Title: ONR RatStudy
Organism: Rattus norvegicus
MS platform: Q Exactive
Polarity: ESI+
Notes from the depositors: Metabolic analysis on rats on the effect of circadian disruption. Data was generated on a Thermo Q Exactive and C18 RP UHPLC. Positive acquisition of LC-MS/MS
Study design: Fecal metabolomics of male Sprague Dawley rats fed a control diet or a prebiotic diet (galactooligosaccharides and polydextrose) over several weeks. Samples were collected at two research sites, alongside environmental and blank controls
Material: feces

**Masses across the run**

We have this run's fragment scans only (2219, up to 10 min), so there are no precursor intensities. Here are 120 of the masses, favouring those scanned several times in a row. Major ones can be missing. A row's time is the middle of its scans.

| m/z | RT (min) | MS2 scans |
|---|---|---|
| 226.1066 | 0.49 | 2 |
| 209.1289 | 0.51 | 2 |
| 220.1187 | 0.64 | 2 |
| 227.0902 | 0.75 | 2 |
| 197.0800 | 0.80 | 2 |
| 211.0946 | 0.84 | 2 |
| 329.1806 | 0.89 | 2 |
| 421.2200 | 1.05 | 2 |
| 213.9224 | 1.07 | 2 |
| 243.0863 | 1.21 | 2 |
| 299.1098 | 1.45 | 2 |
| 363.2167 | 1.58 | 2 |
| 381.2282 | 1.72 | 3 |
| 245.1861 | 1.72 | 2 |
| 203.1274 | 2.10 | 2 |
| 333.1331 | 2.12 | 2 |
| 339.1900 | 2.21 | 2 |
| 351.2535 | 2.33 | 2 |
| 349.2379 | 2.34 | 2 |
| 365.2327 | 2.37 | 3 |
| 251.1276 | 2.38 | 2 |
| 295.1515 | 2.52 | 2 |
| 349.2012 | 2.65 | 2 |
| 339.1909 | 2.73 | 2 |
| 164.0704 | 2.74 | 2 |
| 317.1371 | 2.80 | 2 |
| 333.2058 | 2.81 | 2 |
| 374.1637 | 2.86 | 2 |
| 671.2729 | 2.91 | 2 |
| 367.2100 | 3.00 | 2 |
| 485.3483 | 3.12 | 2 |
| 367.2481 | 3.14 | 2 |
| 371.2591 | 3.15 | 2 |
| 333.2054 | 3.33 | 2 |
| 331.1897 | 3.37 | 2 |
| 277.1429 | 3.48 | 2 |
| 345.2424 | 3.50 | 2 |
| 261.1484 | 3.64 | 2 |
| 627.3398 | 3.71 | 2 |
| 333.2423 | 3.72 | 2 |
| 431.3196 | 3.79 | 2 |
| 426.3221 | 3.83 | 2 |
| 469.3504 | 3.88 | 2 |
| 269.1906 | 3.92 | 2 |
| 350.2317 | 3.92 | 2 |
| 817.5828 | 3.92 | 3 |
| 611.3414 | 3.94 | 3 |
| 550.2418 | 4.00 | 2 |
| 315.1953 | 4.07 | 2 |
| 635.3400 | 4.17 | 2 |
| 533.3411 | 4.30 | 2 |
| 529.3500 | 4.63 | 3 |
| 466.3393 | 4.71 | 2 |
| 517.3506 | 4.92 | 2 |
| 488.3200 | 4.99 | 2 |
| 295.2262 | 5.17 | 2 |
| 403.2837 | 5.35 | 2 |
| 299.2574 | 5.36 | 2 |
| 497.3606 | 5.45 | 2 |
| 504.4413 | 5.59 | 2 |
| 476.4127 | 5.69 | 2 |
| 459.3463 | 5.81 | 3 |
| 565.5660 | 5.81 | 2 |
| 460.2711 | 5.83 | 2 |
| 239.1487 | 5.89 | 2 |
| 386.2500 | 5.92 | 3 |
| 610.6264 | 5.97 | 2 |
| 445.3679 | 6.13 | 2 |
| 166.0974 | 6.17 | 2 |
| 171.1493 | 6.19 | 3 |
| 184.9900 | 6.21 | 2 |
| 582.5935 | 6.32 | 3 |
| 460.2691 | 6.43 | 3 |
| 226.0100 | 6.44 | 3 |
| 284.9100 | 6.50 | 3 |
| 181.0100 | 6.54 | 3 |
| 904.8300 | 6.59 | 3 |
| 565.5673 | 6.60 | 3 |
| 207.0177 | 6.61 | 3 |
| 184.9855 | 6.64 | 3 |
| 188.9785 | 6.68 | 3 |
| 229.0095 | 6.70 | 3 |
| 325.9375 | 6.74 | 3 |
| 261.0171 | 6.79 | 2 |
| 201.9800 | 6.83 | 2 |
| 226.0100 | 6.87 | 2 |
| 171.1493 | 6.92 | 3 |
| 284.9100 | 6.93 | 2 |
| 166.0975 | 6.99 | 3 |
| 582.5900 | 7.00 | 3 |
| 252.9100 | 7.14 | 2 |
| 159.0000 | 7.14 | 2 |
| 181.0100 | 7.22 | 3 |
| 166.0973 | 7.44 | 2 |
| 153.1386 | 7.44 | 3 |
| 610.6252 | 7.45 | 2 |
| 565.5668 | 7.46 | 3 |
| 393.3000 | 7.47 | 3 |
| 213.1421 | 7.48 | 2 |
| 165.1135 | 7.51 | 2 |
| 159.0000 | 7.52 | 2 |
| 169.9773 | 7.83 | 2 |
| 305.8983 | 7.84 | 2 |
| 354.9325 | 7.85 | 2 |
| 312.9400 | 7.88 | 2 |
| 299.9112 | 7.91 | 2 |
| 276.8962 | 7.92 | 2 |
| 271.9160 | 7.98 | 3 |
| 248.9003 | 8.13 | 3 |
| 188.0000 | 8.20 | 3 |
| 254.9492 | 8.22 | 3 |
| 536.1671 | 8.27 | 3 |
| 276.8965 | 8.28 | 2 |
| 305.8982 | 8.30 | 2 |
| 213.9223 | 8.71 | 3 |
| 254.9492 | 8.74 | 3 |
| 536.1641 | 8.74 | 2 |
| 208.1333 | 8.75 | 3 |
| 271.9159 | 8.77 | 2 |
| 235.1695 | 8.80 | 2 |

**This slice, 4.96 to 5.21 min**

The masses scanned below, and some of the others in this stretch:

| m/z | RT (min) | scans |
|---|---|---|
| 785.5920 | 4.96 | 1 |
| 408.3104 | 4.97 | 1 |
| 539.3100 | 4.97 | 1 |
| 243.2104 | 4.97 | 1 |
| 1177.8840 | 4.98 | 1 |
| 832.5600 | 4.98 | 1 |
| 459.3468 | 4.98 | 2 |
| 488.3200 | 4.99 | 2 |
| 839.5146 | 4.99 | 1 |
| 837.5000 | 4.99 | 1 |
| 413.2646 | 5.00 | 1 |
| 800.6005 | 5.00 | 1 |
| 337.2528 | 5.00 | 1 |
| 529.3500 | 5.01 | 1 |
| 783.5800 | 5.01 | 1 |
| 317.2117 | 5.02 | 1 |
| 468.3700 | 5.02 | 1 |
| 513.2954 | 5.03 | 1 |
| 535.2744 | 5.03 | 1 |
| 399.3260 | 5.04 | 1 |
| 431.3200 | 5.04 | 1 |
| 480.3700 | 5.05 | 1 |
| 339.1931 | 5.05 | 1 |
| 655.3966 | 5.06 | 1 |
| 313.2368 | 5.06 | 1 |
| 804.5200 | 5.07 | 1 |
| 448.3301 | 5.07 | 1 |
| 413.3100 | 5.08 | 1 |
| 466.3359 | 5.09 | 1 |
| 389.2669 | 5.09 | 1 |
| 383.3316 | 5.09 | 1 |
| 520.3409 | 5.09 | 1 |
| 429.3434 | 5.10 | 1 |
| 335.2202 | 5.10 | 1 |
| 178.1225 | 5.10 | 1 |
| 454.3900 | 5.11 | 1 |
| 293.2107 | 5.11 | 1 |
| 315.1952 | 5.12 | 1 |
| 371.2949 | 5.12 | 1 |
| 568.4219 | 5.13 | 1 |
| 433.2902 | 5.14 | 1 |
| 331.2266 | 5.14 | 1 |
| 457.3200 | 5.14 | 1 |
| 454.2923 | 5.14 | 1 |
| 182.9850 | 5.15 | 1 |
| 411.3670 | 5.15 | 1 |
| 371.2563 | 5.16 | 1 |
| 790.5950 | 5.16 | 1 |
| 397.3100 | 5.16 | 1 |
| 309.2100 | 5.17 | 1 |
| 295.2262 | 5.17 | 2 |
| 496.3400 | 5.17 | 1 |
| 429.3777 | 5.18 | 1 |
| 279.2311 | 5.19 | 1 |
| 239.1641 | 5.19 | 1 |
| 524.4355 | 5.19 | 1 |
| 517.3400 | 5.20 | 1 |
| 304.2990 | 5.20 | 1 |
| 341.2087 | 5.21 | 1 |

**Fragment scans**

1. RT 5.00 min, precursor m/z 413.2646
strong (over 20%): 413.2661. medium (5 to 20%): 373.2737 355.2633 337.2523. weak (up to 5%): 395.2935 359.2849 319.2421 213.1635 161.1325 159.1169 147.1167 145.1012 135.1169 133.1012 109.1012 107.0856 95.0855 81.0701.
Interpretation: Composition C24H38NaO4+; not identified further. Confidence 1.00. Class: Steroids and steroid derivatives.
Assigned peaks:
- 81.0701 C6H9+
- 95.0855 C7H11+
- 107.0856 C8H11+
- 109.1012 C8H13+
- 133.1012 C10H13+
- 135.1169 C10H15+
- 145.1012 C11H13+
- 147.1167 C11H15+
- 159.1169 C12H15+
- 161.1325 C12H17+
- 213.1635 C16H21+
- 319.2421 C24H31+
- 413.2661 C24H38NaO4+ (precursor)

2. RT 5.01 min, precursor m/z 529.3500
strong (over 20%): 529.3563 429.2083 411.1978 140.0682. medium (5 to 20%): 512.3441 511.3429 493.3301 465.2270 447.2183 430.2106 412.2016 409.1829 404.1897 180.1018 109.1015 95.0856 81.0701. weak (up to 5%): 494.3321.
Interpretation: Neutral losses: 2 H2O to 493.3301. By mass alone: 109.1015 C8H13+, 95.0856 C7H11+, 81.0701 C6H9+. No confident formula. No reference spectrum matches.

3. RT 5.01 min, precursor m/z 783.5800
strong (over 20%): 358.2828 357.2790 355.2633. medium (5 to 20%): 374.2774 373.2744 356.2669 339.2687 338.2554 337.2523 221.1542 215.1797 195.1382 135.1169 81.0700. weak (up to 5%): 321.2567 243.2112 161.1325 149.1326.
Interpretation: Tentatively CC(CCC(=O)O)C1CCC2C3C(O)CC4CC(OC(=O)CCC(C)C5CCC6C7C(O)CC8CC(O)CCC8(C)C7CC(O)C56C)CCC4(C)C3CCC12C or a related isomer (C48H78O8, [M+H]+). Confidence 0.51.
Assigned peaks:
- 81.0700 C6H9+
- 135.1169 C10H15+
- 149.1326 C11H17+
- 161.1325 C12H17+
- 195.1382 C12H19O2+
- 215.1797 C16H23+
- 221.1542 C14H21O2+
- 243.2112 C18H27+
- 321.2567 C24H33+
- 337.2523 C24H33O+
- 339.2687 C24H35O+
- 355.2633 C24H35O2+
- 357.2790 C24H37O2+
- 373.2744 C24H37O3+
Candidates for C48H78O8 [M+H]+, with the chance of each:
- CC(CCC(=O)O)C1CCC2C3C(O)CC4CC(OC(=O)CCC(C)C5CCC6C7C(O)CC8CC(O)CCC8(C)C7CC(O)C56C)CCC4(C)C3CCC12C, p=38%
- CC(CCC(=O)OC1CCC2(C)C(C1)CC(O)C1C2CC(O)C2(C)C(C(C)CCC(=O)O)CCC12)C1CCC2C3CCC4CC(O)CCC4(C)C3CC(O)C12C, p=10%
- CC(CCC(=O)OC1CCC2(C)C(C1)CC(O)C1C2CC(O)C2(C)C(C(C)CCC(=O)O)CCC12)C1CCC2C3C(O)CC4CC(O)CCC4(C)C3CCC12C, p=7%
- none of these, p=45%

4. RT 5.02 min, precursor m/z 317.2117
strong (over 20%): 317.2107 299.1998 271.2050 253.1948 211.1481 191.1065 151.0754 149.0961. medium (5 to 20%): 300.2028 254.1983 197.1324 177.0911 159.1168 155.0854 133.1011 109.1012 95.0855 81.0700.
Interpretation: Composition C20H29O3+; not identified further. Confidence 1.00.
Assigned peaks:
- 81.0700 C6H9+
- 95.0855 C7H11+
- 109.1012 C8H13+
- 133.1011 C10H13+
- 149.0961 C10H13O+
- 151.0754 C9H11O2+
- 155.0854 C12H11+
- 159.1168 C12H15+
- 177.0911 C11H13O2+
- 191.1065 C12H15O2+
- 197.1324 C15H17+
- 211.1481 C16H19+
- 253.1948 C19H25+ (CH2O2 + H2O lost)
- 271.2050 C19H27O+ (CH2O2 lost)
- 299.1998 C20H27O2+ (H2O lost)
- 317.2107 C20H29O3+ (precursor)
Candidates, with the chance of each:
- CC(C)c1ccc2c(c1)C(O)CC1C(C)(C(=O)O)CCCC21C as [M+H]+, p=18%
- CC(C)C1(O)C=C2C(=O)CC3C(C)(C(=O)O)CCCC3(C)C2CC1 as [M+H-H2O]+, p=6%
- CC(C)C1=CCC2C(=CCC3C(C)(C(=O)O)CCCC23C)C1=O as [M+H]+, p=4%
- none of these, p=72%

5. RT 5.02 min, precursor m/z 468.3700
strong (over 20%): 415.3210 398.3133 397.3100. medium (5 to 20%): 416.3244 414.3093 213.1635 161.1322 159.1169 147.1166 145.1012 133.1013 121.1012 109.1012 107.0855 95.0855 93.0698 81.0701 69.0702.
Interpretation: [M+NH4]+ of C27H46O5, probably trihydroxycholestanoic acid, CC(CCCC(C)C1CCC2C3C(O)CC4CC(O)CCC4(C)C3CC(O)C12C)C(=O)O. Confidence 0.76. Class: Steroids and steroid derivatives.
Assigned peaks:
- 69.0702 C5H9+
- 81.0701 C6H9+
- 93.0698 C7H9+
- 95.0855 C7H11+
- 107.0855 C8H11+
- 109.1012 C8H13+
- 133.1013 C10H13+
- 145.1012 C11H13+
- 147.1166 C11H15+
- 159.1169 C12H15+
- 161.1322 C12H17+
- 213.1635 C16H21+
- 397.3100 C27H41O2+
- 415.3210 C27H43O3+ (2 H2O + NH3 lost)
Candidates for C27H46O5 [M+NH4]+, with the chance of each:
- trihydroxycholestanoic acid, CC(CCCC(C)C1CCC2C3C(O)CC4CC(O)CCC4(C)C3CC(O)C12C)C(=O)O, p=76%
- CC(CCCC(C)C1CC(O)C2C3C(O)CC4CC(O)CCC4(C)C3CCC12C)C(=O)O, p=3%
- none of these, p=21%

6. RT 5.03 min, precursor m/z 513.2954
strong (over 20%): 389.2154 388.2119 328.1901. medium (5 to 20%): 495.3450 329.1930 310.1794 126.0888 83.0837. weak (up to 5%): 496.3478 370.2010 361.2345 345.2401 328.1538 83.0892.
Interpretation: Likely formula C29H40N2O6 ([M+H]+, ion C29H41N2O6+). Confidence 0.81.
Assigned peaks:
- 310.1794 C20H24NO2+
- 328.1901 C20H26NO3+
- 370.2010 C22H28NO4+
- 388.2119 C22H30NO5+

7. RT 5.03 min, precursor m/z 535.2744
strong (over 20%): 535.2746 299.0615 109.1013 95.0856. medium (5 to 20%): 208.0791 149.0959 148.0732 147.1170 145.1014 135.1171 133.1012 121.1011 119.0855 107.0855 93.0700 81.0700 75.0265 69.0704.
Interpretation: Appears at about the same time as scan 6, and together they fit one molecule, C29H40N2O6, as [M+H]+ there and [M+Na]+ here. That would make the ion C29H40N2NaO6+.
Assigned peaks:
- 69.0704 C5H9+
- 81.0700 C6H9+
- 93.0700 C7H9+
- 95.0856 C7H11+
- 107.0855 C8H11+
- 109.1013 C8H13+
- 119.0855 C9H11+
- 133.1012 C10H13+
- 135.1171 C10H15+
- 145.1014 C11H13+
- 147.1170 C11H15+
- 148.0732 C7H11NNaO+
- 149.0959 C10H13O+
- 535.2746 C29H40N2NaO6+ (precursor)

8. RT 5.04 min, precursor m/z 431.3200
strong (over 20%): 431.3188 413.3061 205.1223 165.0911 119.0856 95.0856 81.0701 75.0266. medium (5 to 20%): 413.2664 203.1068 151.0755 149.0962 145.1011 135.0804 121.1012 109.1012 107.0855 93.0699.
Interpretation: By mass alone: 145.1011 C11H13+, 119.0856 C9H11+, 109.1012 C8H13+, 107.0855 C8H11+, 95.0856 C7H11+, 93.0699 C7H9+, 81.0701 C6H9+. Candidate ion formulas, none certain: C24H47O4S+, score 0.22. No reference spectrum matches.

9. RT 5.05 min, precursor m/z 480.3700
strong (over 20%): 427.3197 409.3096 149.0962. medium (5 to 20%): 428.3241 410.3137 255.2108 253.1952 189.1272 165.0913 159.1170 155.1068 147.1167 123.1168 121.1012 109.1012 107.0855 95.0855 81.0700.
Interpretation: Best ion formula, uncertain: C28H50NO5+. This scan alone may not settle the call. Confidence 0.73.
Assigned peaks:
- 81.0700 C6H9+
- 95.0855 C7H11+
- 107.0855 C8H11+
- 109.1012 C8H13+
- 123.1168 C9H15+
- 147.1167 C11H15+
- 149.0962 C10H13O+
- 155.1068 C9H15O2+
- 159.1170 C12H15+
- 165.0913 C10H13O2+
- 189.1272 C13H17O+
- 253.1952 C19H25+
- 255.2108 C19H27+
- 409.3096 C28H41O2+
- 427.3197 C28H43O3+ (2 H2O + NH3 lost)

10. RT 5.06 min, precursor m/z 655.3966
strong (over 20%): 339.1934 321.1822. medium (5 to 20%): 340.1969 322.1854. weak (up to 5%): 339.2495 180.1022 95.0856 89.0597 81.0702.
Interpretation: Best ion formula, uncertain: C40H56NaO6+. Confidence 0.75.
Assigned peaks:
- 321.1822 C20H26NaO2+
- 339.2495 C18H36NaO4+

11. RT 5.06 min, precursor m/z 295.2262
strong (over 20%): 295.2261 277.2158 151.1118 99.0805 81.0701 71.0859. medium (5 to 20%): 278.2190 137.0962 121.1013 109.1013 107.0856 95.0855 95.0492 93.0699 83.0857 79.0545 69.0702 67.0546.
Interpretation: Composition C18H31O3+; not identified further. Confidence 1.00. Class: Fatty Acyls.
Assigned peaks:
- 67.0546 C5H7+
- 69.0702 C5H9+
- 71.0859 C5H11+
- 79.0545 C6H7+
- 81.0701 C6H9+
- 83.0857 C6H11+
- 93.0699 C7H9+
- 95.0492 C6H7O+
- 95.0855 C7H11+
- 99.0805 C6H11O+
- 107.0856 C8H11+
- 109.1013 C8H13+
- 137.0962 C9H13O+
- 151.1118 C10H15O+
- 277.2158 C18H29O2+ (H2O lost)
- 295.2261 C18H31O3+ (precursor)

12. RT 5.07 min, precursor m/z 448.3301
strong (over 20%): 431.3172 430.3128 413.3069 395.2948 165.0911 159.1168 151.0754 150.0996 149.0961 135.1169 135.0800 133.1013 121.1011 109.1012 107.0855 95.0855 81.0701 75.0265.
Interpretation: Best ion formula, uncertain: C23H46NO7+. This scan alone may not settle the call. Confidence 0.63.
Assigned peaks:
- 81.0701 C6H9+
- 95.0855 C7H11+
- 107.0855 C8H11+
- 109.1012 C8H13+
- 133.1013 C10H13+
- 135.0800 C9H11O+
- 135.1169 C10H15+
- 149.0961 C10H13O+
- 151.0754 C9H11O2+
- 159.1168 C12H15+
- 165.0911 C10H13O2+

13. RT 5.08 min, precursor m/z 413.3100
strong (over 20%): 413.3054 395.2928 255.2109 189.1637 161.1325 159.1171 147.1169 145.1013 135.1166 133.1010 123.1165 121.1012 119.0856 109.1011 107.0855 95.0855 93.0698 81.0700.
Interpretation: By mass alone: 161.1325 C12H17+, 159.1171 C12H15+, 147.1169 C11H15+, 145.1013 C11H13+, 135.1166 C10H15+, 133.1010 C10H13+, 123.1165 C9H15+, 119.0856 C9H11+, 109.1011 C8H13+, 107.0855 C8H11+, 95.0855 C7H11+, 93.0698 C7H9+, 81.0700 C6H9+. No confident formula. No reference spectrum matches.

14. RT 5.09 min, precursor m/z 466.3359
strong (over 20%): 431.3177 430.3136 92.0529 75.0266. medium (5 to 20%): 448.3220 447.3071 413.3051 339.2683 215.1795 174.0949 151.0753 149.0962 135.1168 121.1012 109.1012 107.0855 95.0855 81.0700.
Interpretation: Likely formula C27H47NO3S ([M+H]+, ion C27H48NO3S+). Confidence 0.82. Class: Steroids and steroid derivatives.
Assigned peaks:
- 75.0266 C3H7S+
- 81.0700 C6H9+
- 92.0529 C3H10NS+
- 95.0855 C7H11+
- 107.0855 C8H11+
- 109.1012 C8H13+
- 135.1168 C10H15+
- 149.0962 C10H13O+
- 151.0753 C9H11O2+
- 174.0949 C8H16NOS+
- 215.1795 C16H23+
- 339.2683 C24H35O+
- 430.3136 C27H44NOS+ (2 H2O lost)
- 448.3220 C27H46NO2S+ (H2O lost)
Candidates for C27H47NO3S [M+H]+, with the chance of each:
- CSCCNC(=O)CCC(C)C1CCC2C3CCC4CC(O)CCC4(C)C3CC(O)C12C, p=16%
- CSCCNC(=O)CCC(C)C1CCC2C3C(O)CC4CC(O)CCC4(C)C3CCC12C, p=11%
- CSCCNC(=O)CCC(C)C1CCC2C3CC(O)C4CC(O)CCC4(C)C3CCC12C (in silico), p=3%
- none of these, p=70%

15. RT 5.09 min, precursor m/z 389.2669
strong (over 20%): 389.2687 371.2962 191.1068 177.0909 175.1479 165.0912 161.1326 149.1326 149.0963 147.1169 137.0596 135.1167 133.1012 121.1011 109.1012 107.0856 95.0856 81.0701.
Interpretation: Composition C24H37O4+; not identified further. This scan alone may not settle the call. Confidence 0.95.
Assigned peaks:
- 81.0701 C6H9+
- 95.0856 C7H11+
- 107.0856 C8H11+
- 109.1012 C8H13+
- 133.1012 C10H13+
- 135.1167 C10H15+
- 137.0596 C8H9O2+
- 147.1169 C11H15+
- 149.0963 C10H13O+
- 149.1326 C11H17+
- 161.1326 C12H17+
- 165.0912 C10H13O2+
- 175.1479 C13H19+
- 177.0909 C11H13O2+
- 191.1068 C12H15O2+
- 389.2687 C24H37O4+ (precursor)

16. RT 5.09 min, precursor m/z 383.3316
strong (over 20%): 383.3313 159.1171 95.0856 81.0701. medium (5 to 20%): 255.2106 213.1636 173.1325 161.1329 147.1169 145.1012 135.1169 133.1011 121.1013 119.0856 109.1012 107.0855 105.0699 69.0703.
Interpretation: Composition C27H43O+; not identified further. Confidence 1.00. Class: Steroids and steroid derivatives. May be an in-source fragment.
Assigned peaks:
- 69.0703 C5H9+
- 81.0701 C6H9+
- 95.0856 C7H11+
- 105.0699 C8H9+
- 107.0855 C8H11+
- 109.1012 C8H13+
- 119.0856 C9H11+
- 133.1011 C10H13+
- 135.1169 C10H15+
- 145.1012 C11H13+
- 147.1169 C11H15+
- 159.1171 C12H15+
- 161.1329 C12H17+
- 173.1325 C13H17+
- 213.1636 C16H21+
- 255.2106 C19H27+
- 383.3313 C27H43O+ (precursor)

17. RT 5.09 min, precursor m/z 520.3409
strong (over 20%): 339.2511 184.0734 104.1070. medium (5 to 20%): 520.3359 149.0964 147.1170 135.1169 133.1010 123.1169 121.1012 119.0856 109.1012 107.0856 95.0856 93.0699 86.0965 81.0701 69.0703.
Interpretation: Fragments are those of a lysophosphatidylcholine. Mass fits LPC 18:2, C26H50NO7P, as [M+H]+. Double-bond position and branching are not determined.
Assigned peaks:
- 69.0703 C5H9+
- 81.0701 C6H9+
- 86.0965 C5H12N+
- 93.0699 C7H9+
- 95.0856 C7H11+
- 104.1070 C5H14NO+
- 107.0856 C8H11+
- 109.1012 C8H13+
- 119.0856 C9H11+
- 123.1169 C9H15+
- 133.1010 C10H13+
- 135.1169 C10H15+
- 147.1170 C11H15+
- 149.0964 C10H13O+
- 184.0734 C5H15NO4P+
- 339.2511 C20H35O4+
- 520.3359 C26H51NO7P+ (precursor)

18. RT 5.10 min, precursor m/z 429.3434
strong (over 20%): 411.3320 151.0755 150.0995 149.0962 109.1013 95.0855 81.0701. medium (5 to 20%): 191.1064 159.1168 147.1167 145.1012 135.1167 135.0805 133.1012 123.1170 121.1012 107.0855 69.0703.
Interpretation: Neutral losses: H2O to 411.3320. By mass alone: 159.1168 C12H15+, 147.1167 C11H15+, 145.1012 C11H13+, 135.1167 C10H15+, 133.1012 C10H13+, 123.1170 C9H15+, 109.1013 C8H13+, 107.0855 C8H11+, 95.0855 C7H11+, 81.0701 C6H9+, 69.0703 C5H9+. Candidate ion formulas, none certain: C22H45N4O4+, score 0.45. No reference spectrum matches.

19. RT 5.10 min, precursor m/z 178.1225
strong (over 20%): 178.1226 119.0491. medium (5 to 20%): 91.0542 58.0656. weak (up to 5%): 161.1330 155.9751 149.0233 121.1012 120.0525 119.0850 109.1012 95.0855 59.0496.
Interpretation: [M]+ of C11H16NO; best candidate, uncertain: trimethyl(phenacyl)azanium, C[N+](C)(C)CC(=O)c1ccccc1. Confidence 0.60.
Assigned peaks:
- 58.0656 C3H8N+
- 59.0496 C3H7O+
- 91.0542 C7H7+ (C4H9NO lost)
- 95.0855 C7H11+ (C4H5NO lost)
- 119.0491 C8H7O+ (C3H9N lost)
- 178.1226 C11H16NO+ (precursor)
Candidates for C11H16NO [M]+, with the chance of each:
- trimethyl(phenacyl)azanium, C[N+](C)(C)CC(=O)c1ccccc1, p=60%
- none of these, p=40%

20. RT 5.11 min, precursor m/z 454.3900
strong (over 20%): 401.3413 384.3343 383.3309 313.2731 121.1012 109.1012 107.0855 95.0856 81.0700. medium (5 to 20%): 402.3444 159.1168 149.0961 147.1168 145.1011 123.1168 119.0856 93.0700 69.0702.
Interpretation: Composition C27H52NO4+; not identified further. Confidence 1.00. Class: Steroids and steroid derivatives.
Assigned peaks:
- 69.0702 C5H9+
- 81.0700 C6H9+
- 93.0700 C7H9+
- 95.0856 C7H11+
- 107.0855 C8H11+
- 109.1012 C8H13+
- 119.0856 C9H11+
- 123.1168 C9H15+
- 145.1011 C11H13+
- 147.1168 C11H15+
- 149.0961 C10H13O+
- 159.1168 C12H15+
- 313.2731 C19H37O3+
- 383.3309 C27H43O+
- 401.3413 C27H45O2+ (2 H2O + NH3 lost)

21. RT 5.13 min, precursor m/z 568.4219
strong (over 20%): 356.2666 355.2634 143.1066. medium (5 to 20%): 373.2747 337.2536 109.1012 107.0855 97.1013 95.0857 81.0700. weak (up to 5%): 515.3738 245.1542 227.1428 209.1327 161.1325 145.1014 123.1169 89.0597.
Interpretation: Likely formula C32H54O7 ([M+NH4]+, ion C32H58NO7+). Some main peaks are unassigned, so the spectrum may be mixed.

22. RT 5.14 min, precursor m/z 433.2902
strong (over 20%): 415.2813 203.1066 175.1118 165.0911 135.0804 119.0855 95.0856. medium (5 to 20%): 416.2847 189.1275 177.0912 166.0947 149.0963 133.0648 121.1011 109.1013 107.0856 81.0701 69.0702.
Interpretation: Neutral losses: H2O to 415.2813. Candidate ion formulas, none certain: C21H41N2O7+, score 0.75. The first would be C21H40N2O7 as [M+H]+. Under C21H41N2O7+: fragments: 415.2813 C21H39N2O6+, 203.1066 C13H15O2+, 189.1275 C13H17O+, 177.0912 C11H13O2+, 175.1118 C12H15O+, 165.0911 C10H13O2+, 149.0963 C10H13O+, 135.0804 C9H11O+, 133.0648 C9H9O+, 119.0855 C9H11+, 109.1013 C8H13+, 107.0856 C8H11+, 95.0856 C7H11+, 81.0701 C6H9+, 69.0702 C5H9+. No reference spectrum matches.

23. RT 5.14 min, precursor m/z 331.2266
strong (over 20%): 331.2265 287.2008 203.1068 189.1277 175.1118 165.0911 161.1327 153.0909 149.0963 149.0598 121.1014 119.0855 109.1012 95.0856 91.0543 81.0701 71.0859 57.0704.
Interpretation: Likely formula C21H30O3 ([M+H]+, ion C21H31O3+). Confidence 0.85.
Assigned peaks:
- 57.0704 C4H9+
- 71.0859 C5H11+
- 81.0701 C6H9+
- 91.0543 C7H7+
- 95.0856 C7H11+
- 109.1012 C8H13+
- 119.0855 C9H11+
- 149.0598 C9H9O2+
- 149.0963 C10H13O+
- 153.0909 C9H13O2+
- 161.1327 C12H17+
- 165.0911 C10H13O2+
- 175.1118 C12H15O+
- 189.1277 C13H17O+
- 203.1068 C13H15O2+
- 287.2008 C19H27O2+ (C2H4O lost)
- 331.2265 C21H31O3+ (precursor)

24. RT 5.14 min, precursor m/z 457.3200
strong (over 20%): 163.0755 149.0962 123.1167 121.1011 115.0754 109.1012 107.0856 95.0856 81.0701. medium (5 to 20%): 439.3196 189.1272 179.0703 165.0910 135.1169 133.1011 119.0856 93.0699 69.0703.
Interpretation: By mass alone: 135.1169 C10H15+, 133.1011 C10H13+, 123.1167 C9H15+, 119.0856 C9H11+, 109.1012 C8H13+, 107.0856 C8H11+, 95.0856 C7H11+, 93.0699 C7H9+, 81.0701 C6H9+, 69.0703 C5H9+. No confident formula. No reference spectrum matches.

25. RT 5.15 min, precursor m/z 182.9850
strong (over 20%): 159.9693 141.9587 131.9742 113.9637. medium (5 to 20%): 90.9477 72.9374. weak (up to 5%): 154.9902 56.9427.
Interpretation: Likely inorganic or metal-containing ion. Confidence 0.80.

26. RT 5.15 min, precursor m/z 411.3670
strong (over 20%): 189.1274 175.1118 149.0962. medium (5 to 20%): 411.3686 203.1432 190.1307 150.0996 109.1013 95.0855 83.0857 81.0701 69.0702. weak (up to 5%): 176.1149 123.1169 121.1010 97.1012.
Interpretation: By mass alone: 109.1013 C8H13+, 95.0855 C7H11+, 83.0857 C6H11+, 81.0701 C6H9+, 69.0702 C5H9+. No confident formula. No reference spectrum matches. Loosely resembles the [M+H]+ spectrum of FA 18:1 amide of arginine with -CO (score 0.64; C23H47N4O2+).

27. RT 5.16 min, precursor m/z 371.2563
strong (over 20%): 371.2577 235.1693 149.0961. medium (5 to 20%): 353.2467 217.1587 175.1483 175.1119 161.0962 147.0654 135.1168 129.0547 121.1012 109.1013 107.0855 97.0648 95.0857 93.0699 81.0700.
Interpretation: [M+H]+ of C24H34O3, probably 3-oxochola-4,6-dien-24-oate, CC(CCC(=O)O)C1CCC2C3C=CC4=CC(=O)CCC4(C)C3CCC12C. Confidence 0.87. Class: Steroids and steroid derivatives.
Assigned peaks:
- 81.0700 C6H9+
- 93.0699 C7H9+
- 95.0857 C7H11+
- 97.0648 C6H9O+
- 107.0855 C8H11+
- 109.1013 C8H13+
- 129.0547 C6H9O3+
- 135.1168 C10H15+
- 149.0961 C10H13O+
- 161.0962 C11H13O+
- 175.1119 C12H15O+
- 175.1483 C13H19+
- 217.1587 C15H21O+
- 235.1693 C15H23O2+
- 353.2467 C24H33O2+ (H2O lost)
- 371.2577 C24H35O3+ (precursor)
Candidates for C24H34O3 [M+H]+, with the chance of each:
- 3-oxochola-4,6-dien-24-oate, CC(CCC(=O)O)C1CCC2C3C=CC4=CC(=O)CCC4(C)C3CCC12C, p=87%
- none of these, p=13%

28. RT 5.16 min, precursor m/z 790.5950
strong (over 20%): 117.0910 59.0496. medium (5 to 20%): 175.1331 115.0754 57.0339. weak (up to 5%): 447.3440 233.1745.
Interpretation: [M+NH4]+ of C39H80O14, probably CC(O)COC(C)COC(C)COC(C)COC(C)COC(C)COC(C)COC(C)COC(C)COC(C)COC(C)COC(C)COC(C)CO. Confidence 0.77. Class: Organooxygen compounds.
Assigned peaks:
- 57.0339 C3H5O+
- 59.0496 C3H7O+
- 115.0754 C6H11O2+
- 117.0910 C6H13O2+
- 175.1331 C9H19O3+
- 233.1745 C12H25O4+
Candidates for C39H80O14 [M+NH4]+, with the chance of each:
- CC(O)COC(C)COC(C)COC(C)COC(C)COC(C)COC(C)COC(C)COC(C)COC(C)COC(C)COC(C)COC(C)CO, p=77%
- none of these, p=23%

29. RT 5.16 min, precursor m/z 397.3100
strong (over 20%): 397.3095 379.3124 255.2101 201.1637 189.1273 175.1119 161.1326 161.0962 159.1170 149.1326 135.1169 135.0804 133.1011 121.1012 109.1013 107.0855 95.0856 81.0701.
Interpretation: Best ion formula, uncertain: C27H41O2+. Confidence 0.80.
Assigned peaks:
- 81.0701 C6H9+
- 95.0856 C7H11+
- 107.0855 C8H11+
- 109.1013 C8H13+
- 133.1011 C10H13+
- 135.0804 C9H11O+
- 135.1169 C10H15+
- 149.1326 C11H17+
- 159.1170 C12H15+
- 161.0962 C11H13O+
- 161.1326 C12H17+
- 175.1119 C12H15O+
- 189.1273 C13H17O+
- 201.1637 C15H21+
- 255.2101 C19H27+
- 397.3095 C27H41O2+ (precursor)

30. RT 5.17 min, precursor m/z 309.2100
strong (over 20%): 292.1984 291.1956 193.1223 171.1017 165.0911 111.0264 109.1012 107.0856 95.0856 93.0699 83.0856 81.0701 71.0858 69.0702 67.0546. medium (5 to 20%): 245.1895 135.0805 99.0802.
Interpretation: By mass alone: 109.1012 C8H13+, 107.0856 C8H11+, 95.0856 C7H11+, 93.0699 C7H9+, 83.0856 C6H11+, 81.0701 C6H9+, 71.0858 C5H11+, 69.0702 C5H9+, 67.0546 C5H7+. No confident formula. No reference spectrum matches.

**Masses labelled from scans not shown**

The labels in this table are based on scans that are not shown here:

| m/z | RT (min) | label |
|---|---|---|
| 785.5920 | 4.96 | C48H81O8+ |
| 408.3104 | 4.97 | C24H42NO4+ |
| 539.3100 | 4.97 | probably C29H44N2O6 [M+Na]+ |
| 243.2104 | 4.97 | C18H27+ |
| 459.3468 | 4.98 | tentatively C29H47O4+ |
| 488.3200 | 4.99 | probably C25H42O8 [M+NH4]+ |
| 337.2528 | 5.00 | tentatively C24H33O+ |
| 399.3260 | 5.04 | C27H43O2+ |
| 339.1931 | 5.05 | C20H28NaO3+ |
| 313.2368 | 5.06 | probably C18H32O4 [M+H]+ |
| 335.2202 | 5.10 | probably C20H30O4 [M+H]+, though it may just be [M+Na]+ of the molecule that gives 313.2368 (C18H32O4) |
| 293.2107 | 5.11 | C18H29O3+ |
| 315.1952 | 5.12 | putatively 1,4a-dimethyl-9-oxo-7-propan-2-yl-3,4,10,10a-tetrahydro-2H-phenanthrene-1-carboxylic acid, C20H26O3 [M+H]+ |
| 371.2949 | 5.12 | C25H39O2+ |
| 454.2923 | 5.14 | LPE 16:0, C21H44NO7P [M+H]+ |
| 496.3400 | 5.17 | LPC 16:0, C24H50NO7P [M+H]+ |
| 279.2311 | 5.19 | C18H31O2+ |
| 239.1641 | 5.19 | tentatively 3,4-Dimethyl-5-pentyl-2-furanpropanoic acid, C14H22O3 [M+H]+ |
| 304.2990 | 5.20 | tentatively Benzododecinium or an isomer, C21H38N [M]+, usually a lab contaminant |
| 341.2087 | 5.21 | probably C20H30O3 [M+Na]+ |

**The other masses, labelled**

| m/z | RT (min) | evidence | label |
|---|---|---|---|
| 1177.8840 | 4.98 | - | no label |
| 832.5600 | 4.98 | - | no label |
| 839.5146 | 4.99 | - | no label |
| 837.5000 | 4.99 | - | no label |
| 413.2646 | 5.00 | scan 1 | C24H38NaO4+ |
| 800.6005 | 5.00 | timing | probably [M+NH4]+ of the molecule that gives 783.5800 (C48H78O8) |
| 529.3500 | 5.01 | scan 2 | no label |
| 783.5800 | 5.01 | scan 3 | tentatively CC(CCC(=O)O)C1CCC2C3C(O)CC4CC(OC(=O)CCC(C)C5CCC6C7C(O)CC8CC(O)CCC8(C)C7CC(O)C56C)CCC4(C)C3CCC12C or an isomer, C48H78O8 [M+H]+ |
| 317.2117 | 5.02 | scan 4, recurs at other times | C20H29O3+ (perhaps background, or a peak's tail) |
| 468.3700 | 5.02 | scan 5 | likely trihydroxycholestanoic acid, C27H46O5 [M+NH4]+ |
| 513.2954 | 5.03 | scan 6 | probably C29H40N2O6 [M+H]+ |
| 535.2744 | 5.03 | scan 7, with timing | probably [M+Na]+ of the molecule that gives 513.2954 (C29H40N2O6) |
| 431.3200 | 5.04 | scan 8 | no label |
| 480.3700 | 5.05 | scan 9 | tentatively C28H50NO5+ |
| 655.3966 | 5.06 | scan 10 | tentatively C40H56NaO6+ |
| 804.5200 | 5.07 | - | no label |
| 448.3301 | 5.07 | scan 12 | tentatively C23H46NO7+ |
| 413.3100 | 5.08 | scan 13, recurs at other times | no label (perhaps background, or a peak's tail) |
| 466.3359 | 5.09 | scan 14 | probably C27H47NO3S [M+H]+ |
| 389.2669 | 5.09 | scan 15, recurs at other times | probably C24H37O4+ (perhaps background, or a peak's tail) |
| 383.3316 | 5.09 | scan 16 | C27H43O+ |
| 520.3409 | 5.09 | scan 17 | LPC 18:2, C26H50NO7P [M+H]+ |
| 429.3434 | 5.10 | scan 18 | no label |
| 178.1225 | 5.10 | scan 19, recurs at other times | tentatively trimethyl(phenacyl)azanium, C11H16NO [M]+ (perhaps background, or a peak's tail) |
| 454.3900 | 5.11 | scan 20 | C27H52NO4+ |
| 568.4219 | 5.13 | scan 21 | probably C32H54O7 [M+NH4]+ (the spectrum may be mixed) |
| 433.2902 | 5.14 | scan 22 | no label |
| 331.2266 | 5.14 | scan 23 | probably C21H30O3 [M+H]+ |
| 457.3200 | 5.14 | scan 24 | no label |
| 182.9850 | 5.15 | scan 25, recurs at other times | probably an inorganic or metal-containing ion (perhaps background, or a peak's tail) |
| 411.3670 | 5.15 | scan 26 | no label |
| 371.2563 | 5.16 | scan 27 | likely 3-oxochola-4,6-dien-24-oate, C24H34O3 [M+H]+ |
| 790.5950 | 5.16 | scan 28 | likely CC(O)COC(C)COC(C)COC(C)COC(C)COC(C)COC(C)COC(C)COC(C)COC(C)COC(C)COC(C)COC(C)CO, C39H80O14 [M+NH4]+, usually a lab contaminant |
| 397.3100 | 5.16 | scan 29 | tentatively C27H41O2+ |
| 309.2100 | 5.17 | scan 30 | no label |
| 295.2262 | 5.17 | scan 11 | C18H31O3+ |
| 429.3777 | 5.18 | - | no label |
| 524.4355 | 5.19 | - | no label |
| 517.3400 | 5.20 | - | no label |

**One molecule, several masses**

- At 5.01 min, 2 masses probably come from one molecule, tentatively CC(CCC(=O)O)C1CCC2C3C(O)CC4CC(OC(=O)CCC(C)C5CCC6C7C(O)CC8CC(O)CCC8(C)C7CC(O)C56C)CCC4(C)C3CCC12C or an isomer (C48H78O8): 783.5800 [M+H]+ and 800.6005 [M+NH4]+.
- At 5.03 min, 2 masses probably come from one molecule, C29H40N2O6: 513.2954 [M+H]+ and 535.2744 [M+Na]+.